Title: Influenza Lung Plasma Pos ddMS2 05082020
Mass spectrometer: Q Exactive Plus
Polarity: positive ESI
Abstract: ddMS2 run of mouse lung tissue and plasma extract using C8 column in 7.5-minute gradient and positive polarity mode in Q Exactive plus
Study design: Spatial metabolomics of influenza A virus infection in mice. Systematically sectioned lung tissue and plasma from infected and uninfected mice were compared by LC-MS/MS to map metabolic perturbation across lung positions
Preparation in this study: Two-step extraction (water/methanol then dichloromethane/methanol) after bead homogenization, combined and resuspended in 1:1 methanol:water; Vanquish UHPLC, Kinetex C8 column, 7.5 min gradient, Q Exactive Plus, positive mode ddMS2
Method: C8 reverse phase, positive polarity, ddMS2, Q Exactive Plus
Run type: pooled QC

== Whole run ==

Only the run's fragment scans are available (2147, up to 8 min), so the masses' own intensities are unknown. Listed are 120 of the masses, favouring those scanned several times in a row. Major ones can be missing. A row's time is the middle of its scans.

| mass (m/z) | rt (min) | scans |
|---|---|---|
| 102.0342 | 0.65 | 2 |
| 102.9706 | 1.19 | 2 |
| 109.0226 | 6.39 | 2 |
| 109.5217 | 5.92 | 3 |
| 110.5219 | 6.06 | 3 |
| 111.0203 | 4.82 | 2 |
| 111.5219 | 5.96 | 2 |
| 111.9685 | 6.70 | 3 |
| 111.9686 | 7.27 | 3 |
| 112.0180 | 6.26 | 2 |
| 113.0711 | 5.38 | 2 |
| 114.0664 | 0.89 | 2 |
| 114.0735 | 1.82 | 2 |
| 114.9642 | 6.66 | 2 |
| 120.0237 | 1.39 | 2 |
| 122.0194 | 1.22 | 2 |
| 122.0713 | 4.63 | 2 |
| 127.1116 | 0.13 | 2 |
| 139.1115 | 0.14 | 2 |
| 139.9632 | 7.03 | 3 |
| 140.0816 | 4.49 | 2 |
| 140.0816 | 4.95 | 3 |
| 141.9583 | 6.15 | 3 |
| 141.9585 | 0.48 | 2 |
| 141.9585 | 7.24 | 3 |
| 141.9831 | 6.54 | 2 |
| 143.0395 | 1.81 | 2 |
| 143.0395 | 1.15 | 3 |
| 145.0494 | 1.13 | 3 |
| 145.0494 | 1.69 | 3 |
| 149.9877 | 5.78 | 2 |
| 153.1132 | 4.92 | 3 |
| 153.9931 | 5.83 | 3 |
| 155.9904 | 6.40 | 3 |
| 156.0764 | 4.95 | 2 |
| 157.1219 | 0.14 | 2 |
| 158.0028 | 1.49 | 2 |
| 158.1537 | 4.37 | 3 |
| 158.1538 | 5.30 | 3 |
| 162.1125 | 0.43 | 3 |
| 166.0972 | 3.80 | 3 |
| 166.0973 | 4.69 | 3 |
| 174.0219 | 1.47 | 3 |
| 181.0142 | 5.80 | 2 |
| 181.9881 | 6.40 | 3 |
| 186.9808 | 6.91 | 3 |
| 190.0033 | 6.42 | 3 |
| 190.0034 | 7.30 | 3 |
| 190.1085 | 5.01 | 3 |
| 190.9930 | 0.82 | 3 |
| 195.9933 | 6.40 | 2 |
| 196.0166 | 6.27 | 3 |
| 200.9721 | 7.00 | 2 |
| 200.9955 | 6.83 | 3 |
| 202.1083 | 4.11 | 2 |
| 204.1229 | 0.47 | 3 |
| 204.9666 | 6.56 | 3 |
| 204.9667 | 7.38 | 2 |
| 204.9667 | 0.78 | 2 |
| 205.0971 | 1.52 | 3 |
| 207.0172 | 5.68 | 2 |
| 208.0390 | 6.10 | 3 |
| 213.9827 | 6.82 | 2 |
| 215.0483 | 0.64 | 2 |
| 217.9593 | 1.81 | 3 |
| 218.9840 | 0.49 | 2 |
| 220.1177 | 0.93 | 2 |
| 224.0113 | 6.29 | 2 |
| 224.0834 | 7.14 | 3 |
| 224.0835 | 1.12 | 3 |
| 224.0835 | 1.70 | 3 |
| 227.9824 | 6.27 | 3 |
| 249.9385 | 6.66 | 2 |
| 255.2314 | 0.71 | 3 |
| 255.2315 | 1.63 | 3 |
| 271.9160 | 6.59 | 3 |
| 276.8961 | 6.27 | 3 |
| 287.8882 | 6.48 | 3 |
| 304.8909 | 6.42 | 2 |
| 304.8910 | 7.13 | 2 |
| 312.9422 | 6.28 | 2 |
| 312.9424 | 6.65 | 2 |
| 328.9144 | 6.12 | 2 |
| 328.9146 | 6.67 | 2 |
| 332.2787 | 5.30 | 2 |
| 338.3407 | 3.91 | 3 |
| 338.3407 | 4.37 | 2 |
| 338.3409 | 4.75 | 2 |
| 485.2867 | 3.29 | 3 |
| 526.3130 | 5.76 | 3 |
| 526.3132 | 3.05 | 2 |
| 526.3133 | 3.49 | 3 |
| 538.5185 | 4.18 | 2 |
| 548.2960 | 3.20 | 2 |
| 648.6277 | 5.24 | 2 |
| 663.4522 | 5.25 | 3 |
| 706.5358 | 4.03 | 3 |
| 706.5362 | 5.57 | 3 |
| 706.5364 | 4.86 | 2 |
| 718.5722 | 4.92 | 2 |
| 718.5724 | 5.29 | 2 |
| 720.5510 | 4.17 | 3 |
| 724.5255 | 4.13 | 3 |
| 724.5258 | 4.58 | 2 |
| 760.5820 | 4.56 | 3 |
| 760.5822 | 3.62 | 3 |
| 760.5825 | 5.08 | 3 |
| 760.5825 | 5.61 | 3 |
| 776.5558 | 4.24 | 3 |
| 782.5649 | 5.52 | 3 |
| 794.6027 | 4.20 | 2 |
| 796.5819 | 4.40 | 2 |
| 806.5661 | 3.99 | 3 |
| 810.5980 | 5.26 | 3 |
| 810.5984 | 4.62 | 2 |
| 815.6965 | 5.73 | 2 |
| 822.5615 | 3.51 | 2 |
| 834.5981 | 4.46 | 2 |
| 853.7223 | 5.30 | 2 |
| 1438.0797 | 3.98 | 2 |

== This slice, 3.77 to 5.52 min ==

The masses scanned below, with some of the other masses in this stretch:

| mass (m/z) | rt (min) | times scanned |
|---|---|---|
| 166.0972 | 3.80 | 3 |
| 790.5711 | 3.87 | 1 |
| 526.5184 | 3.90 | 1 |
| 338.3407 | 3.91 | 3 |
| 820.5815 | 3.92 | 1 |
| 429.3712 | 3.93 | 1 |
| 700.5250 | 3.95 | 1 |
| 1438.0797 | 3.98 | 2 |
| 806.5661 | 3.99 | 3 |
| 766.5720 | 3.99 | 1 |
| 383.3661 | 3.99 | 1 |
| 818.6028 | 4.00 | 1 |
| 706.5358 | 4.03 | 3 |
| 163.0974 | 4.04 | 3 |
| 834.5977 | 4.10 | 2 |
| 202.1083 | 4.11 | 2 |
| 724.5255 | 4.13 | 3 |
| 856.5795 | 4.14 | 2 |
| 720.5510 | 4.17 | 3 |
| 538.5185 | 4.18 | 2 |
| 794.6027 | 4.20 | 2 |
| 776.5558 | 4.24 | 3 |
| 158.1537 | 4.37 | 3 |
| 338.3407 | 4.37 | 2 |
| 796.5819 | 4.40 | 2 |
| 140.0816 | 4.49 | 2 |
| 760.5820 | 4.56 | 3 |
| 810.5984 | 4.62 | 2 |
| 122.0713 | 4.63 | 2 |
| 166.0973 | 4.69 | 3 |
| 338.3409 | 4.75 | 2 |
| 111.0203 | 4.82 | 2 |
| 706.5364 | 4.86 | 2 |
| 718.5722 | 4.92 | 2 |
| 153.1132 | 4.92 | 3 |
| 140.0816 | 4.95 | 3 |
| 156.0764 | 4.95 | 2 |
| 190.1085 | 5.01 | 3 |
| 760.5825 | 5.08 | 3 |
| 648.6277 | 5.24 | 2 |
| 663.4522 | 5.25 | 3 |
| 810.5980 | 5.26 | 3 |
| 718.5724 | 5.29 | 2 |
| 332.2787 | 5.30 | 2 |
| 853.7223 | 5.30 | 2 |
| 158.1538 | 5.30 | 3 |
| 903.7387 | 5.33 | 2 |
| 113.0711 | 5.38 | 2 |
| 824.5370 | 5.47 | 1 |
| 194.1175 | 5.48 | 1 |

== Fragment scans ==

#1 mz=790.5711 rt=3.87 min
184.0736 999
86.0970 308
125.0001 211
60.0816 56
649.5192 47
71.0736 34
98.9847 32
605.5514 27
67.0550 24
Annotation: ether phosphatidylcholine; PC O-38:7; C46H80NO7P; [M+H]+.
Peaks: m/z 60.0816 C3H10N+ | m/z 86.0970 C5H12N+ | m/z 125.0001 C2H6O4P+ | m/z 184.0736 C5H15NO4P+

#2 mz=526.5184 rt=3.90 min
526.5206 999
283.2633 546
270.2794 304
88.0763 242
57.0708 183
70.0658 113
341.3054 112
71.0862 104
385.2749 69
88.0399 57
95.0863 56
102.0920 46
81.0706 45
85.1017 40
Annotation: Composition C33H68NO3+; not identified further.
Peaks: m/z 57.0708 C4H9+ | m/z 71.0862 C5H11+ | m/z 81.0706 C6H9+ | m/z 85.1017 C6H13+ | m/z 95.0863 C7H11+ | m/z 270.2794 C17H36NO+ | m/z 283.2633 C18H35O2+ | m/z 341.3054 C21H41O3+ (loss of C12H27N) | m/z 526.5206 precursor

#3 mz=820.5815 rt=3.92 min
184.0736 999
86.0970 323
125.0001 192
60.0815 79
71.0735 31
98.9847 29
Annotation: Composition C47H83NO8P+; not identified further. Likely class: Glycerophospholipids.
Peaks: m/z 60.0815 C3H10N+ | m/z 86.0970 C5H12N+ | m/z 125.0001 C2H6O4P+ | m/z 184.0736 C5H15NO4P+

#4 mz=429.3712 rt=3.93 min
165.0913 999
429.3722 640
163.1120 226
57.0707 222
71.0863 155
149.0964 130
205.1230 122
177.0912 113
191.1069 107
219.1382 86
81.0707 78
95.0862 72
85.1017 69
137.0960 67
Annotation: Composition C29H49O2+; not identified further.
Peaks: m/z 57.0707 C4H9+ | m/z 71.0863 C5H11+ | m/z 81.0707 C6H9+ | m/z 85.1017 C6H13+ | m/z 95.0862 C7H11+ | m/z 137.0960 C9H13O+ | m/z 149.0964 C10H13O+ | m/z 163.1120 C11H15O+ | m/z 165.0913 C10H13O2+ | m/z 177.0912 C11H13O2+ | m/z 191.1069 C12H15O2+ | m/z 205.1230 C13H17O2+ | m/z 219.1382 C14H19O2+ | m/z 429.3722 precursor
Ranked candidates for C29H48O2 [M+H]+: Cc1c(C)c2c(c(C)c1O)CCC(C)(C=CCC(C)CCCC(C)CCCC(C)C)O2 (26%) | none of these (74%)

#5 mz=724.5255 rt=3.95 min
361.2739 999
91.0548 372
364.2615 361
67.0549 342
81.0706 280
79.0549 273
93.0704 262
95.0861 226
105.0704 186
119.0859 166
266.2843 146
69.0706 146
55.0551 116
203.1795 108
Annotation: [M+H]+ of PE O-36:5, C41H74NO7P.
Peaks: m/z 55.0551 C4H7+ | m/z 67.0549 C5H7+ | m/z 69.0706 C5H9+ | m/z 79.0549 C6H7+ | m/z 81.0706 C6H9+ | m/z 91.0548 C7H7+ | m/z 93.0704 C7H9+ | m/z 95.0861 C7H11+ | m/z 105.0704 C8H9+ | m/z 119.0859 C9H11+ | m/z 203.1795 C15H23+ | m/z 266.2843 C18H36N+ | m/z 361.2739 C23H37O3+ | m/z 364.2615 C18H39NO4P+

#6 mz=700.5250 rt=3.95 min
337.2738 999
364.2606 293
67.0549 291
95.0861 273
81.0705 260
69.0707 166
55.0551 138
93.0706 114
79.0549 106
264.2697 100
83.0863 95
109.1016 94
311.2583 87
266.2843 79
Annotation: Composition C39H75NO7P+; not identified further.
Peaks: m/z 55.0551 C4H7+ | m/z 67.0549 C5H7+ | m/z 69.0707 C5H9+ | m/z 79.0549 C6H7+ | m/z 81.0705 C6H9+ | m/z 83.0863 C6H11+ | m/z 93.0706 C7H9+ | m/z 95.0861 C7H11+ | m/z 109.1016 C8H13+ | m/z 264.2697 C18H34N+ | m/z 266.2843 C18H36N+ | m/z 311.2583 C19H35O3+ | m/z 337.2738 C21H37O3+

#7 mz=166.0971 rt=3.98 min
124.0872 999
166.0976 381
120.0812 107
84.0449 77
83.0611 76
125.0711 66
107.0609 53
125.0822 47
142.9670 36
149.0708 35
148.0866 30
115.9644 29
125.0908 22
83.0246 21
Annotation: Likely formula C8H11N3O ([M+H]+, ion C8H12N3O+).
Peaks: m/z 83.0611 C4H7N2+ (loss of C4H5NO) | m/z 84.0449 C4H6NO+ (loss of C4H6N2) | m/z 107.0609 C6H7N2+ (loss of C2H5NO) | m/z 124.0872 C6H10N3+ (loss of C2H2O) | m/z 125.0711 C6H9N2O+ (loss of C2H3N) | m/z 166.0976 precursor

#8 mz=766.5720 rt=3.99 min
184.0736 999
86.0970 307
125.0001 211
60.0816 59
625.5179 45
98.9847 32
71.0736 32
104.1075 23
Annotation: ether phosphatidylcholine; PC O-36:5; C44H80NO7P; [M+H]+.
Peaks: m/z 60.0816 C3H10N+ | m/z 86.0970 C5H12N+ | m/z 125.0001 C2H6O4P+ | m/z 184.0736 C5H15NO4P+ | m/z 625.5179 C34H74O7P+ (loss of C10H7N)

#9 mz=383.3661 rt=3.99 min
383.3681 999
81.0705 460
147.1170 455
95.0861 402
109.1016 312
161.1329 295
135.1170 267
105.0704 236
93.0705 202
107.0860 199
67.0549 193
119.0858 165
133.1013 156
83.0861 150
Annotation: Composition C28H47+; not identified further.
Peaks: m/z 67.0549 C5H7+ | m/z 81.0705 C6H9+ | m/z 83.0861 C6H11+ | m/z 93.0705 C7H9+ | m/z 95.0861 C7H11+ | m/z 105.0704 C8H9+ | m/z 107.0860 C8H11+ | m/z 109.1016 C8H13+ | m/z 119.0858 C9H11+ | m/z 133.1013 C10H13+ | m/z 135.1170 C10H15+ | m/z 147.1170 C11H15+ | m/z 161.1329 C12H17+ | m/z 383.3681 precursor
Ranked candidates: Campesterol, CC(C)C(C)CCC(C)C1CCC2C3CC=C4CC(O)CCC4(C)C3CCC12C as [M+H-H2O]+ (26%) | 6alpha-hydroxycampestanol, CC(C)C(C)CCC(C)C1CCC2C3CC(O)C4CC(O)CCC4(C)C3CCC12C as [M+H-2H2O]+ (4%) | none of these (70%)

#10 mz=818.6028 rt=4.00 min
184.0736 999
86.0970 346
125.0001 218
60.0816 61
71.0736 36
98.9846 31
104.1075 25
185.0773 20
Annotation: Lipid: PC O-40:7 (C48H84NO7P, [M+H]+). Sum composition; the individual chains are not resolved.
Peaks: m/z 60.0816 C3H10N+ | m/z 86.0970 C5H12N+ | m/z 125.0001 C2H6O4P+ | m/z 184.0736 C5H15NO4P+

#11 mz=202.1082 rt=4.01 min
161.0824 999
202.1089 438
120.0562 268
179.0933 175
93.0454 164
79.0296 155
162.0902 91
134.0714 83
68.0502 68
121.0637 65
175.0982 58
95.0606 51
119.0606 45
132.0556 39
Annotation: Composition C10H12N5+; not identified further.
Peaks: m/z 68.0502 C4H6N+ (loss of C6H6N4) | m/z 79.0296 C4H3N2+ (loss of C6H9N3) | m/z 93.0454 C5H5N2+ (loss of C5H7N3) | m/z 95.0606 C5H7N2+ (loss of C5H5N3) | m/z 119.0606 C7H7N2+ (loss of C3H5N3) | m/z 120.0562 C6H6N3+ (loss of C4H6N2) | m/z 134.0714 C7H8N3+ (loss of C3H4N2) | m/z 161.0824 C8H9N4+ (loss of C2H3N) | m/z 175.0982 C9H11N4+ (loss of HCN) | m/z 202.1089 precursor

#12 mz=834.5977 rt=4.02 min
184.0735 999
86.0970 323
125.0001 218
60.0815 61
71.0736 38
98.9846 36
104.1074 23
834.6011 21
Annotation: phosphatidylcholine; PC 40:6; C48H84NO8P; [M+H]+. Only the total of carbons and double bonds is known.
Peaks: m/z 60.0815 C3H10N+ | m/z 86.0970 C5H12N+ | m/z 125.0001 C2H6O4P+ | m/z 184.0735 C5H15NO4P+ | m/z 834.6011 precursor

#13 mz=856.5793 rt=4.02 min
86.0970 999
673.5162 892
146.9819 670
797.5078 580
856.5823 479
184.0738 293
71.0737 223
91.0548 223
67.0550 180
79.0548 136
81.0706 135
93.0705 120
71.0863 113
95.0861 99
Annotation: Appears at about the same time as scan 12, and the two masses fit one molecule, C48H84NO8P, as [M+H]+ there and [M+Na]+ here. That would make the ion C48H84NNaO8P+.
Peaks: m/z 67.0550 C5H7+ | m/z 71.0863 C5H11+ | m/z 79.0548 C6H7+ | m/z 81.0706 C6H9+ | m/z 86.0970 C5H12N+ | m/z 91.0548 C7H7+ | m/z 93.0705 C7H9+ | m/z 95.0861 C7H11+ | m/z 146.9819 C2H5NaO4P+ | m/z 856.5823 precursor

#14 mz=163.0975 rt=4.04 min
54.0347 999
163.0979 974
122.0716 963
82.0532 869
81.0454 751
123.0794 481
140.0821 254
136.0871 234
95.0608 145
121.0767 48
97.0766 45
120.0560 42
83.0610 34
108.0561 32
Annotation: Composition C8H11N4+; not identified further.
Peaks: m/z 54.0347 C3H4N+ (loss of C5H7N3) | m/z 81.0454 C4H5N2+ (loss of C4H6N2) | m/z 95.0608 C5H7N2+ (loss of C3H4N2) | m/z 97.0766 C5H9N2+ (loss of C3H2N2) | m/z 120.0560 C6H6N3+ (loss of C2H5N) | m/z 121.0767 C7H9N2+ (loss of CH2N2) | m/z 122.0716 C6H8N3+ (loss of C2H3N) | m/z 123.0794 C6H9N3+• | m/z 136.0871 C7H10N3+ (loss of HCN) | m/z 163.0979 precursor

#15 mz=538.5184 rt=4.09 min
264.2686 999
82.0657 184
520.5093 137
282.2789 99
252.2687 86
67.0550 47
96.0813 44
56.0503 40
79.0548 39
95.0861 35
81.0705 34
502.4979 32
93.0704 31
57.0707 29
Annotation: Lipid: Cer 18:1;O2/16:0 (C34H67NO3, [M+H]+).
Peaks: m/z 56.0503 C3H6N+ | m/z 67.0550 C5H7+ | m/z 82.0657 C5H8N+ | m/z 96.0813 C6H10N+ | m/z 252.2687 C17H34N+ | m/z 264.2686 C18H34N+ | m/z 520.5093 C34H66NO2+ (loss of H2O)

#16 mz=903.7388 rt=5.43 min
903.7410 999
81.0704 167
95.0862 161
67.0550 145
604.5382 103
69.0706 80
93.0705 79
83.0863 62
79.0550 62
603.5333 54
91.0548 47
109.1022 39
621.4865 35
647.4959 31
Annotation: Tentative composition C57H100NaO6+.
Peaks: m/z 67.0550 C5H7+ | m/z 69.0706 C5H9+ | m/z 79.0550 C6H7+ | m/z 81.0704 C6H9+ | m/z 83.0863 C6H11+ | m/z 91.0548 C7H7+ | m/z 93.0705 C7H9+ | m/z 95.0862 C7H11+ | m/z 109.1022 C8H13+ | m/z 603.5333 C37H72NaO4+ | m/z 621.4865 C39H66NaO4+ | m/z 903.7410 precursor

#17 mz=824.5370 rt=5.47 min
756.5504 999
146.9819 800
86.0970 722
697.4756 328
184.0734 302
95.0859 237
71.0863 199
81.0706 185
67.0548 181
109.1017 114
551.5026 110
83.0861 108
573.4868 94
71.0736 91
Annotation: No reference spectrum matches. No confident formula. Fragments with one fitting formula: 109.1017 C8H13+, 95.0859 C7H11+, 86.0970 C5H12N+, 83.0861 C6H11+, 81.0706 C6H9+, 71.0863 C5H11+, 67.0548 C5H7+.

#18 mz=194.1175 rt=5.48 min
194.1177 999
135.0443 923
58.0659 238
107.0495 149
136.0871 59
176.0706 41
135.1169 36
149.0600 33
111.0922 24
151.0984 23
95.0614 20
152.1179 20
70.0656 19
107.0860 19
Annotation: Likely formula C11H16NO2 ([M]+, ion C11H16NO2+).
Peaks: m/z 58.0659 C3H8N+ (loss of C8H8O2) | m/z 107.0495 C7H7O+ (loss of C4H9NO) | m/z 135.0443 C8H7O2+ (loss of C3H9N) | m/z 194.1177 precursor
Ranked candidates for C11H16NO2 [M]+: (4-carboxyphenyl)methyl-trimethylazanium, C[N+](C)(C)Cc1ccc(C(=O)O)cc1 (57%) | (3-carboxyphenyl)methyl-trimethylazanium, C[N+](C)(C)Cc1cccc(C(=O)O)c1 (6%) | none of these (37%)

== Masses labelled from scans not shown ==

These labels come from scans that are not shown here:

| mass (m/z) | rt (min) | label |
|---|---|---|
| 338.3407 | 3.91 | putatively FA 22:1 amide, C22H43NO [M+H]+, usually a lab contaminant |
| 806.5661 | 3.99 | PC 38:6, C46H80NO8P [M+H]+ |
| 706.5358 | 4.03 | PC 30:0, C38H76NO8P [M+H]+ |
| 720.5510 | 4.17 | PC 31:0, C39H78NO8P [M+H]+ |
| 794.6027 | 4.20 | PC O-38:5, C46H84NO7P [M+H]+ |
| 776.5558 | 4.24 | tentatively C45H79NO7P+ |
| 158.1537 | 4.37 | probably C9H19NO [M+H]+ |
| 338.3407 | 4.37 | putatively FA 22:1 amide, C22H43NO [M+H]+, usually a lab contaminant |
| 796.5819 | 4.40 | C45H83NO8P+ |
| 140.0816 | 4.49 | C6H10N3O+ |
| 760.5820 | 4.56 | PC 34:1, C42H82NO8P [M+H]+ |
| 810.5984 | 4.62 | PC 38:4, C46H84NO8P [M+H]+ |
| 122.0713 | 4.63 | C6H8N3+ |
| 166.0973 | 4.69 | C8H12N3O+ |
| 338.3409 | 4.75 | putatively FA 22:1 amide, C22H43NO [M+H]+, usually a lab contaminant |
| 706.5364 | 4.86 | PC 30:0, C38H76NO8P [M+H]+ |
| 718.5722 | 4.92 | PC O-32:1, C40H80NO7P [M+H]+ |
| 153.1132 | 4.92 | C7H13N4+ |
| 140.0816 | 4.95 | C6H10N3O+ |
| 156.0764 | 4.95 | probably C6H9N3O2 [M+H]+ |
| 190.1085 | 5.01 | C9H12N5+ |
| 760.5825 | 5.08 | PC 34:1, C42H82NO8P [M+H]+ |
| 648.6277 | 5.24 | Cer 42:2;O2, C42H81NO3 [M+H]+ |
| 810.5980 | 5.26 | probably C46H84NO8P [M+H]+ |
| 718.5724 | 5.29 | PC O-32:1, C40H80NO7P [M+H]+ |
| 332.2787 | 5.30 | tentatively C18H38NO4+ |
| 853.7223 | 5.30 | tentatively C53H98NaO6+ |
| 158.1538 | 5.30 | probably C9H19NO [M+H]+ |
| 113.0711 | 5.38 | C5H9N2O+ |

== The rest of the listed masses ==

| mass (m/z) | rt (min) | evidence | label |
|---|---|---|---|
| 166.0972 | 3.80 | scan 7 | probably C8H11N3O [M+H]+ |
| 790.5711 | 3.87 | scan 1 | PC O-38:7, C46H80NO7P [M+H]+ |
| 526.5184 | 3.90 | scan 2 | C33H68NO3+ |
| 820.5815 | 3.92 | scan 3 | C47H83NO8P+ |
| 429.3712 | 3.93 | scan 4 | C29H49O2+ |
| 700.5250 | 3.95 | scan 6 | C39H75NO7P+ |
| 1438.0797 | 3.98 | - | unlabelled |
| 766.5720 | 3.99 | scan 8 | PC O-36:5, C44H80NO7P [M+H]+ |
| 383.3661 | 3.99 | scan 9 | C28H47+ |
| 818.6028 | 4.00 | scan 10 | PC O-40:7, C48H84NO7P [M+H]+ |
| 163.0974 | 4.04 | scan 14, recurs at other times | C8H11N4+ (perhaps background, or a peak's tail) |
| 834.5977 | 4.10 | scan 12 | PC 40:6, C48H84NO8P [M+H]+ |
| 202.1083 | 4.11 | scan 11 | C10H12N5+ |
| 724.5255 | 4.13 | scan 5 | PE O-36:5, C41H74NO7P [M+H]+ |
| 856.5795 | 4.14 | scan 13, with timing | probably [M+Na]+ of the molecule that gives 834.5977 (PC 40:6) |
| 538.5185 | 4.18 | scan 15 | Cer 18:1;O2/16:0, C34H67NO3 [M+H]+ |
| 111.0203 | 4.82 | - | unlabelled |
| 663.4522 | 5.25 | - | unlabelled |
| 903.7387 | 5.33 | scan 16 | tentatively C57H100NaO6+ |
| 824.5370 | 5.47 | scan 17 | unlabelled |
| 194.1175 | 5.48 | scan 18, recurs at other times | probably C11H16NO2 [M]+ (perhaps background, or a peak's tail) |

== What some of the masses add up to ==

- At 4.10 min, 2 masses probably come from one molecule, PC 40:6 (C48H84NO8P): 834.5977 [M+H]+ and 856.5795 [M+Na]+.